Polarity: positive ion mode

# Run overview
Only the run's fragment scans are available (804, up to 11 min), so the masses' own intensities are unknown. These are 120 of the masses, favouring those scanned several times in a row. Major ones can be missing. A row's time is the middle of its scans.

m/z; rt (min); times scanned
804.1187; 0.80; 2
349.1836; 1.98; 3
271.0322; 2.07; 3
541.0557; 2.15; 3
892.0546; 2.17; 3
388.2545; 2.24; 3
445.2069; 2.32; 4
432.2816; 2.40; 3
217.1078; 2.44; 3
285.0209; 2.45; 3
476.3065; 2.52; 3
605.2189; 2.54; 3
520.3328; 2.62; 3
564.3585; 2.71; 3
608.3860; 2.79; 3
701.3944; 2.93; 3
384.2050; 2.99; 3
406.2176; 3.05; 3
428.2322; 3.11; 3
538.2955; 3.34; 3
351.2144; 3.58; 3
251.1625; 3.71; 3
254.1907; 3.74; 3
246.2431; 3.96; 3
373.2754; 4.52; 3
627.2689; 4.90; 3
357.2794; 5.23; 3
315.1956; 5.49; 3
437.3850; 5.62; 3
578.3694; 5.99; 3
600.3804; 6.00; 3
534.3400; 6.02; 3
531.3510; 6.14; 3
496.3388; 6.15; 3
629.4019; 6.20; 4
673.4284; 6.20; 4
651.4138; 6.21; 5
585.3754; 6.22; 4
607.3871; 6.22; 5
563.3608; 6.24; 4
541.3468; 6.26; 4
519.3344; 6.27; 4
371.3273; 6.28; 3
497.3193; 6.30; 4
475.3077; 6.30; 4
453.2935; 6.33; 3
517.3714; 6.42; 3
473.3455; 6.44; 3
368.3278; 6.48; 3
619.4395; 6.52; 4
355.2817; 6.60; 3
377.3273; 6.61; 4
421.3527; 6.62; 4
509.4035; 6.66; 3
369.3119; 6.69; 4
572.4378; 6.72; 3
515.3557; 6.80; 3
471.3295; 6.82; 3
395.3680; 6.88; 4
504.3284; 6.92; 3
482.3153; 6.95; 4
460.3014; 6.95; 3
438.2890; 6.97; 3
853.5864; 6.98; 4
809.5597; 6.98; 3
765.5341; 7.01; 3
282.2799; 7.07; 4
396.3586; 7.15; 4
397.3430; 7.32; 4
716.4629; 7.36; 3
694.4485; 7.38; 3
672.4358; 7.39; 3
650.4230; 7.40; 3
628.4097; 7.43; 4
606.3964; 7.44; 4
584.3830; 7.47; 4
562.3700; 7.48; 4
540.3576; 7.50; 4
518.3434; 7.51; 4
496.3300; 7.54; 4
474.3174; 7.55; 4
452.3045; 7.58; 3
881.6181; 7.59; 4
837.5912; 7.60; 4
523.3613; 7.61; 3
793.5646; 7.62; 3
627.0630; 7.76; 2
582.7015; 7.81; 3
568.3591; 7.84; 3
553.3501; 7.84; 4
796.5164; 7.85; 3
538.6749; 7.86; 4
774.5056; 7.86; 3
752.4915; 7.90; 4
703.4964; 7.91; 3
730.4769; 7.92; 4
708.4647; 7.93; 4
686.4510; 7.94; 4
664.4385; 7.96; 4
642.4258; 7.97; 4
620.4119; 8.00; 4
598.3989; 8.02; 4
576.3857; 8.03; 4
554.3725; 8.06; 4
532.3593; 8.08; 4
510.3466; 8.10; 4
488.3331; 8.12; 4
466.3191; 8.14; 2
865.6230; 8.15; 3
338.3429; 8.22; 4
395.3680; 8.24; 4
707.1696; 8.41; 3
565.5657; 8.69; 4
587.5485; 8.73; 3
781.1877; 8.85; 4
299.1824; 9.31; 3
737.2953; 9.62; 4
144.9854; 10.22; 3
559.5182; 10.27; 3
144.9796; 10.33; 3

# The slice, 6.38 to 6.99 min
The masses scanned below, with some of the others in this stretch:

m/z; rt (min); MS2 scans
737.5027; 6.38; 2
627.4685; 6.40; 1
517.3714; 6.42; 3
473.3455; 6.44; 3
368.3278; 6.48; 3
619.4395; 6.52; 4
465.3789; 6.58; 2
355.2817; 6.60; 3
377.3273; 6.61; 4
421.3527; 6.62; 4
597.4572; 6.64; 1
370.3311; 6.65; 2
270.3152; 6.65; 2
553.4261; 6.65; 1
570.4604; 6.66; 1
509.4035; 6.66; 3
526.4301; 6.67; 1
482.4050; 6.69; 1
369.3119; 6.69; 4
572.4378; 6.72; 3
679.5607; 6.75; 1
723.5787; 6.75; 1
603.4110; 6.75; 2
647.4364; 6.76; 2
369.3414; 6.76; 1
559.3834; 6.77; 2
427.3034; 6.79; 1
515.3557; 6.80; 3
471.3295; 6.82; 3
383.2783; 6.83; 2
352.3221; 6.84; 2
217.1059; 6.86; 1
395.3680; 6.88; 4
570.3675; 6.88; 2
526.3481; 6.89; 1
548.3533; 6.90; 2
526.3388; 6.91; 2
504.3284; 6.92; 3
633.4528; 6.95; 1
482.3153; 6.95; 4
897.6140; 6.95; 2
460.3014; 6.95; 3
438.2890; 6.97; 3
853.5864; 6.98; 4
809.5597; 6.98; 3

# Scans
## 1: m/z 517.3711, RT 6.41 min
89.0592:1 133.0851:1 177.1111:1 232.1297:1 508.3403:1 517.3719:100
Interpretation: Likely Dodecylheptaglycol, CCCCCCCCCCCCOCCOCCOCCOCCOCCOCCOCCO or a close isomer (C26H54O8, [M+Na]+).
Peak formulas, by exact mass:
  m/z 89.0592 C4H9O2+
  m/z 133.0851 C6H13O3+
  m/z 177.1111 C8H17O4+
  m/z 517.3719 C26H54NaO8+ precursor

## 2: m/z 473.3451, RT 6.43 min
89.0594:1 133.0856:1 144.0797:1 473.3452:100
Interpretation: C24H50NaO7+; most likely C24H50O7 as [M+Na]+. No structure assigned. A better scan would help confirm this.
Candidates for C24H50O7 [M+Na]+, with the chance of each:
  Hexaethylene glycol monododecyl ether, CCCCCCCCCCCCOCCOCCOCCOCCOCCOCCO, p=0.33
  none of these, p=0.67

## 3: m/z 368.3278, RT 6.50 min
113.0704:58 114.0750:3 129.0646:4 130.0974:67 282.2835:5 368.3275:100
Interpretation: Best ion formula, uncertain: C21H42N3O2+. Another ion of the same compound would help confirm this.
Peak formulas, by exact mass:
  m/z 113.0704 C5H9N2O+
  m/z 130.0974 C5H12N3O+
  m/z 368.3275 C21H42N3O2+ precursor

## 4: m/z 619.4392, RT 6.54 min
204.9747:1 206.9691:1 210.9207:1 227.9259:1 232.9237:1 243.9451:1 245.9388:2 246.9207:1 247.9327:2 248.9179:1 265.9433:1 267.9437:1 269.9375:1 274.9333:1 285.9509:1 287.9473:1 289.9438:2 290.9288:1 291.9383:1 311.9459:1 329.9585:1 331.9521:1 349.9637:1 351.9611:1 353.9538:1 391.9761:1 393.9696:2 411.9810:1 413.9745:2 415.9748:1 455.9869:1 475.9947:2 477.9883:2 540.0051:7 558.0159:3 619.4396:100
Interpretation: Best ion formula, uncertain: C31H64NaO10+. Another ion of the same compound would help confirm this.

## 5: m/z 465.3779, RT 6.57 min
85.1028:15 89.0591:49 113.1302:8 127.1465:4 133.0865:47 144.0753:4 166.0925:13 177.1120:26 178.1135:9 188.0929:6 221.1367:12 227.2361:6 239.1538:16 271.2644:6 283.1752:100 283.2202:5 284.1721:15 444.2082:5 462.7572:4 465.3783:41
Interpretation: C25H53O7+; most likely C25H52O7 as [M+H]+. No structure assigned. A better scan would help confirm this.
Candidates for C25H52O7 [M+H]+, with the chance of each:
  CCCCCCCCCCCCCOCCOCCOCCOCCOCCOCCO, p=0.22
  CC(C)CCCCCCCCCCOCCOCCOCCOCCOCCOCCO, p=0.04
  none of these, p=0.74
Peak formulas, by exact mass:
  m/z 227.2361 C15H31O+
  m/z 283.1752 C12H27O7+
  m/z 465.3783 C25H53O7+ precursor

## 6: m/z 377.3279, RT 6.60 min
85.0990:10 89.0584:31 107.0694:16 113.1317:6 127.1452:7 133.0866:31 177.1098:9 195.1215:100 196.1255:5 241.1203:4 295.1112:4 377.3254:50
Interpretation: Best ion formula, uncertain: C21H45O5+. A better scan would help confirm this.
Candidates for C21H44O5 [M+H]+, with the chance of each:
  2-[2-[2-(2-tridecoxyethoxy)ethoxy]ethoxy]ethanol, CCCCCCCCCCCCCOCCOCCOCCOCCO, p=0.21
  none of these, p=0.79
Peak formulas, by exact mass:
  m/z 107.0694 C4H11O3+
  m/z 113.1317 C8H17+
  m/z 195.1215 C8H19O5+
  m/z 377.3254 C21H45O5+ precursor

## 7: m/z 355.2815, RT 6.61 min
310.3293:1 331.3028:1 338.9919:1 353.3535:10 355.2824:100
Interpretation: Composition C19H40NaO4+; not identified further. Another ion of the same compound would help confirm this.

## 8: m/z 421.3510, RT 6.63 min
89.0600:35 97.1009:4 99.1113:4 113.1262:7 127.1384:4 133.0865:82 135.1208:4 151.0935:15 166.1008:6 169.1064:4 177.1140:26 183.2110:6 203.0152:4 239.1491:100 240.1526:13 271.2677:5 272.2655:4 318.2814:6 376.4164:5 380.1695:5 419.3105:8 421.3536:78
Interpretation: C23H49O6+; most likely C23H48O6 as [M+H]+. No structure assigned. A better scan would help confirm this.
Candidates for C23H48O6 [M+H]+, with the chance of each:
  2-[2-[2-[2-(2-tridecoxyethoxy)ethoxy]ethoxy]ethoxy]ethanol, CCCCCCCCCCCCCOCCOCCOCCOCCOCCO, p=0.34
  CCCCCCCOCCOCCOCCOCCOCCOCCCCCC, p=0.03
  CCCCCCCCOCCOCCOCCOCCOCCOCCCCC, p=0.03
  CCCCCCCCC(CCCC)OCCOCCOCCOCCOCCO, p=0.03
  none of these, p=0.57
Peak formulas, by exact mass:
  m/z 97.1009 C7H13+
  m/z 183.2110 C13H27+
  m/z 239.1491 C10H23O6+
  m/z 421.3536 C23H49O6+ precursor

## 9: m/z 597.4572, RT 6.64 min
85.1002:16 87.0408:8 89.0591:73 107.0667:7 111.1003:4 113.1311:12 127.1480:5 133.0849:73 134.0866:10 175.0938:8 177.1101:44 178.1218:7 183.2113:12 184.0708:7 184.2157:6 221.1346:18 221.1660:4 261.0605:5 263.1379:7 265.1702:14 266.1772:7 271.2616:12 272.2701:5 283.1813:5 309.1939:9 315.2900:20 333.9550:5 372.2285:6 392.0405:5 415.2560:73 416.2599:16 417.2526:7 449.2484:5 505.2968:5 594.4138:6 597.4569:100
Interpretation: C31H65O10+; most likely C31H64O10 as [M+H]+. No structure assigned.

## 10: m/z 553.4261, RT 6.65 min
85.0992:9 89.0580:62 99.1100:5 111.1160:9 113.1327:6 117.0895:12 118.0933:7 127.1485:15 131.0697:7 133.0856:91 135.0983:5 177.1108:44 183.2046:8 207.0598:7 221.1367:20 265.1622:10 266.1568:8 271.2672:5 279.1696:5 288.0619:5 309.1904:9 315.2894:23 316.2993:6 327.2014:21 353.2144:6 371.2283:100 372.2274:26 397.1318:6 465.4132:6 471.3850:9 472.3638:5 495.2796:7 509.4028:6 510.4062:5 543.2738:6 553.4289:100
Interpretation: Small ions: 133.0856 C6H13O3+, 127.1485 C9H19+, 113.1327 C8H17+, 111.1160 C8H15+. Often a marker: 133.0856 (polyethylene glycol unit); isomers are possible. No confident formula. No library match.

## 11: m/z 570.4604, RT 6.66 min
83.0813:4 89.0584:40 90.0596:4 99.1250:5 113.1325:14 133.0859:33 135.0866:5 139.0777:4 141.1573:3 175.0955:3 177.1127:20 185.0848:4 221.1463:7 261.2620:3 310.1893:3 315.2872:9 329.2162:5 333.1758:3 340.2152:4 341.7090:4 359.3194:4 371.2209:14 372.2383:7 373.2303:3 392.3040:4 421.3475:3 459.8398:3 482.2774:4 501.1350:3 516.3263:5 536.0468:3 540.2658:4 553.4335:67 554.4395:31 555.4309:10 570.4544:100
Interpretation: Composition C29H64NO9+; not identified further. A better scan would help confirm this.

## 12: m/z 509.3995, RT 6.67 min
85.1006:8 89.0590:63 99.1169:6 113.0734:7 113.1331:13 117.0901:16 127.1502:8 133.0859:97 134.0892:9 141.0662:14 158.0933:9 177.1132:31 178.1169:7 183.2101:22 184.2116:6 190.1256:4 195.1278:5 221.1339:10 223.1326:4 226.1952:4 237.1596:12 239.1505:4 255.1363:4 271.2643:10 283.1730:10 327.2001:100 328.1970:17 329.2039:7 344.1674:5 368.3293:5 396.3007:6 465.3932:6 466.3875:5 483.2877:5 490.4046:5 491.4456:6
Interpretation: Small ions: 133.0859 C6H13O3+, 99.1169 C7H15+, 89.0590 C4H9O2+, 85.1006 C6H13+. Often a marker: 133.0859 (polyethylene glycol unit), 89.0590 (polyethylene glycol unit); isomers are possible. No confident formula. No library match.

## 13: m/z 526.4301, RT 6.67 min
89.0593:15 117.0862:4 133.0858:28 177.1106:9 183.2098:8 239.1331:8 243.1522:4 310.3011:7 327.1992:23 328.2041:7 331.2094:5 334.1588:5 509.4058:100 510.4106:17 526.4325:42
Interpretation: C27H60NO8+; most likely C27H56O8 as [M+NH4]+. No structure assigned. A better scan would help confirm this.
Peak formulas, by exact mass:
  m/z 183.2098 C13H27+
  m/z 327.1992 C14H31O8+
  m/z 509.4058 C27H57O8+ (NH3 lost)
  m/z 526.4325 C27H60NO8+ precursor

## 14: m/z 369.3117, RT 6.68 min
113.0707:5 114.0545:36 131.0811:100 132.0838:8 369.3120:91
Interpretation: C21H41N2O3+; most likely C21H40N2O3 as [M+H]+. No structure assigned.
Candidates for C21H40N2O3 [M+H]+, with the chance of each:
  CCCCCCCCCCCCCCCC(=O)NCCN1CCOC1=O (in silico), p=0.19
  none of these, p=0.81
Peak formulas, by exact mass:
  m/z 113.0707 C5H9N2O+
  m/z 114.0545 C5H8NO2+
  m/z 131.0811 C5H11N2O2+
  m/z 369.3120 C21H41N2O3+ precursor

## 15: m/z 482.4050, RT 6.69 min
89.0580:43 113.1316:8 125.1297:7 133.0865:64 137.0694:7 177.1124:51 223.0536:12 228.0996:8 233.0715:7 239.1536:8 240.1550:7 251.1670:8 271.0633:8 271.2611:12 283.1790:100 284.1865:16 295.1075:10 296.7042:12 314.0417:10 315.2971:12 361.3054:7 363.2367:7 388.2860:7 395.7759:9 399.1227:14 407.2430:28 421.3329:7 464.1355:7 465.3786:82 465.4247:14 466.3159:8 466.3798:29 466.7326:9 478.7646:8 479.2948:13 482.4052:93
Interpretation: Composition C25H56NO7+; not identified further. A better scan would help confirm this.

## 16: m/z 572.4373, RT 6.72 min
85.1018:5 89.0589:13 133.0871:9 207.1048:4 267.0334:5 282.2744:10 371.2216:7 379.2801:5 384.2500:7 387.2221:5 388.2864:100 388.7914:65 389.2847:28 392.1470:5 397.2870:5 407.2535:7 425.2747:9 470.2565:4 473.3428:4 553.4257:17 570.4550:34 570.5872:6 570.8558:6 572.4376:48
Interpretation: Best ion formula, uncertain: C28H62NO10+. This spectrum alone may not be enough to confirm it. Some main peaks are unassigned, so the spectrum may be mixed.

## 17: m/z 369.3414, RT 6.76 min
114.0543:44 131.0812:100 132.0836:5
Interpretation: Small ions: 131.0812 C5H11N2O2+, 114.0543 C5H8NO2+. No confident formula. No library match.

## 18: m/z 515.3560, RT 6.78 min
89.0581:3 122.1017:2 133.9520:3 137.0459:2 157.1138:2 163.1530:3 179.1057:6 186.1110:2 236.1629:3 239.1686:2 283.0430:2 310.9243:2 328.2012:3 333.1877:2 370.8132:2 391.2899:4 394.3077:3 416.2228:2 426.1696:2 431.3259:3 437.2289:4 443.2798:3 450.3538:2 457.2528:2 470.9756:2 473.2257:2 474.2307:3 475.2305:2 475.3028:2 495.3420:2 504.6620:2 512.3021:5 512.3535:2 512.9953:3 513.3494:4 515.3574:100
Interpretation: Best ion formula, uncertain: C26H52NaO8+. A better scan would help confirm this.

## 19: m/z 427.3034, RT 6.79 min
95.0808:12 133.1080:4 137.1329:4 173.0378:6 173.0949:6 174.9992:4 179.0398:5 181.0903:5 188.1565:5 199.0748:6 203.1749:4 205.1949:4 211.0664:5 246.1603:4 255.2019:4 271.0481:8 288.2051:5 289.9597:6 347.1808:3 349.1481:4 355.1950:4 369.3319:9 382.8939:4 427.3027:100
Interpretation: Best ion formula, uncertain: C22H44NaO6+. Another ion of the same compound would help confirm this.

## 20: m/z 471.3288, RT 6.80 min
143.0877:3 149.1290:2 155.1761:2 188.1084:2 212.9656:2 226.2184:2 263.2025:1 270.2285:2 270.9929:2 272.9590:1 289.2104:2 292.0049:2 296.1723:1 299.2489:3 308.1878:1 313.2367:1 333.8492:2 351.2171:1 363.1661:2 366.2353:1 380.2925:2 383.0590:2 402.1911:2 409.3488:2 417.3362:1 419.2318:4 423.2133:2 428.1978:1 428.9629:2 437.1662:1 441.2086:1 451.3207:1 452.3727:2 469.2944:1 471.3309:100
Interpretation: Composition C24H48NaO7+; not identified further. Another ion of the same compound would help confirm this.

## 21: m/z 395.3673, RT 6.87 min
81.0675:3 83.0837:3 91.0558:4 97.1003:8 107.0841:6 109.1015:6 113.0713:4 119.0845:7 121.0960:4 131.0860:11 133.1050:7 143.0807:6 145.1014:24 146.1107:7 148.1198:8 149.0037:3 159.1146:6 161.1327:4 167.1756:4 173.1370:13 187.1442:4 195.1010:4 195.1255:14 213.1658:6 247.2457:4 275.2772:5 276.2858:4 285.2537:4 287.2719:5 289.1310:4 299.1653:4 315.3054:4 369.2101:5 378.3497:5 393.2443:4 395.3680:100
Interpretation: Best ion formula, uncertain: C29H47+.

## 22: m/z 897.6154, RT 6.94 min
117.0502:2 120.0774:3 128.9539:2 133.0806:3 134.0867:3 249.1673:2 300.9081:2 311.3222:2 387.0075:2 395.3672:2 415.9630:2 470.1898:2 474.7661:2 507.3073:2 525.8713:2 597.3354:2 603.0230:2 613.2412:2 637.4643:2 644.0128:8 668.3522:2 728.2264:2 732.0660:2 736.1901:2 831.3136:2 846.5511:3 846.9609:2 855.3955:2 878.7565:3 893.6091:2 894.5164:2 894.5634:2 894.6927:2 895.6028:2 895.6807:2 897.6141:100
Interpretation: Best ion formula, uncertain: C44H90NaO16+. Another ion of the same compound would help confirm this.

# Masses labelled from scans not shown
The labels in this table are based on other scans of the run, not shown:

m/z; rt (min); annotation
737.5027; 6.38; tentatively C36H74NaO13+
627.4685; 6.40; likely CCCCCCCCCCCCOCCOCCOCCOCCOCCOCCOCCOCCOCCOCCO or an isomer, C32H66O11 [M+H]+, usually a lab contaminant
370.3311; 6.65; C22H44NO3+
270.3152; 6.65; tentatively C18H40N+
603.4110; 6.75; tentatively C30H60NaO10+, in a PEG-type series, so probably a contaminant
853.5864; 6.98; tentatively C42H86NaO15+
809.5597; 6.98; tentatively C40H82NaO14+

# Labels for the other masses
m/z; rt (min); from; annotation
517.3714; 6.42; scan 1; likely Dodecylheptaglycol or an isomer, C26H54O8 [M+Na]+, usually a lab contaminant
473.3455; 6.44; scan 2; probably C24H50O7 [M+Na]+
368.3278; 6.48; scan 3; tentatively C21H42N3O2+
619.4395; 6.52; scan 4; tentatively C31H64NaO10+
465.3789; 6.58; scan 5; probably C25H52O7 [M+H]+
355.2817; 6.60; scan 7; probably C19H40NaO4+
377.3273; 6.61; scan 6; tentatively C21H45O5+
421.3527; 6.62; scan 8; probably C23H48O6 [M+H]+
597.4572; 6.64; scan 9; probably C31H64O10 [M+H]+
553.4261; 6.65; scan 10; unlabelled
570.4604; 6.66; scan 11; probably C29H64NO9+
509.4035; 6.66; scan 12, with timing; probably [M+H]+ of the molecule that gives 526.4301 (C27H56O8)
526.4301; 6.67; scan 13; probably C27H56O8 [M+NH4]+
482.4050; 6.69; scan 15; probably C25H56NO7+
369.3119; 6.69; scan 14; probably C21H40N2O3 [M+H]+
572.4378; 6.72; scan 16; tentatively C28H62NO10+ (the spectrum may be mixed)
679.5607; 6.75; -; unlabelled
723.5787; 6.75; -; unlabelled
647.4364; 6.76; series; likely an ethoxylated polymer, in a series with steps of C2H4O
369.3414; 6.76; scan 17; unlabelled
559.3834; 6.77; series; likely an ethoxylated polymer, in a series with steps of C2H4O
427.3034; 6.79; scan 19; tentatively C22H44NaO6+, in a PEG-type series, so probably a contaminant
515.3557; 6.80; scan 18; tentatively C26H52NaO8+, in a PEG-type series, so probably a contaminant
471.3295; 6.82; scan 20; probably C24H48NaO7+, in a PEG-type series, so probably a contaminant
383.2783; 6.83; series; likely an ethoxylated polymer, in a series with steps of C2H4O
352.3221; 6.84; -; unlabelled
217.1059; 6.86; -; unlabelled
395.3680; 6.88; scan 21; tentatively C29H47+
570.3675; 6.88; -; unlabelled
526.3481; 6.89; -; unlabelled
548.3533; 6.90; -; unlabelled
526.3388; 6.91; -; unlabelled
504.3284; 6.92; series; likely an ethoxylated polymer, in a series with steps of C2H4O
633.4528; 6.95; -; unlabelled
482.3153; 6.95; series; likely an ethoxylated polymer, in a series with steps of C2H4O
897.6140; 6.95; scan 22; tentatively C44H90NaO16+
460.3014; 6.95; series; likely an ethoxylated polymer, in a series with steps of C2H4O
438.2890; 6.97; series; likely an ethoxylated polymer, in a series with steps of C2H4O

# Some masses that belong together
- At 6.67 min, 2 masses probably come from one molecule, C27H56O8: 526.4301 [M+NH4]+ and 509.4035 [M+H]+.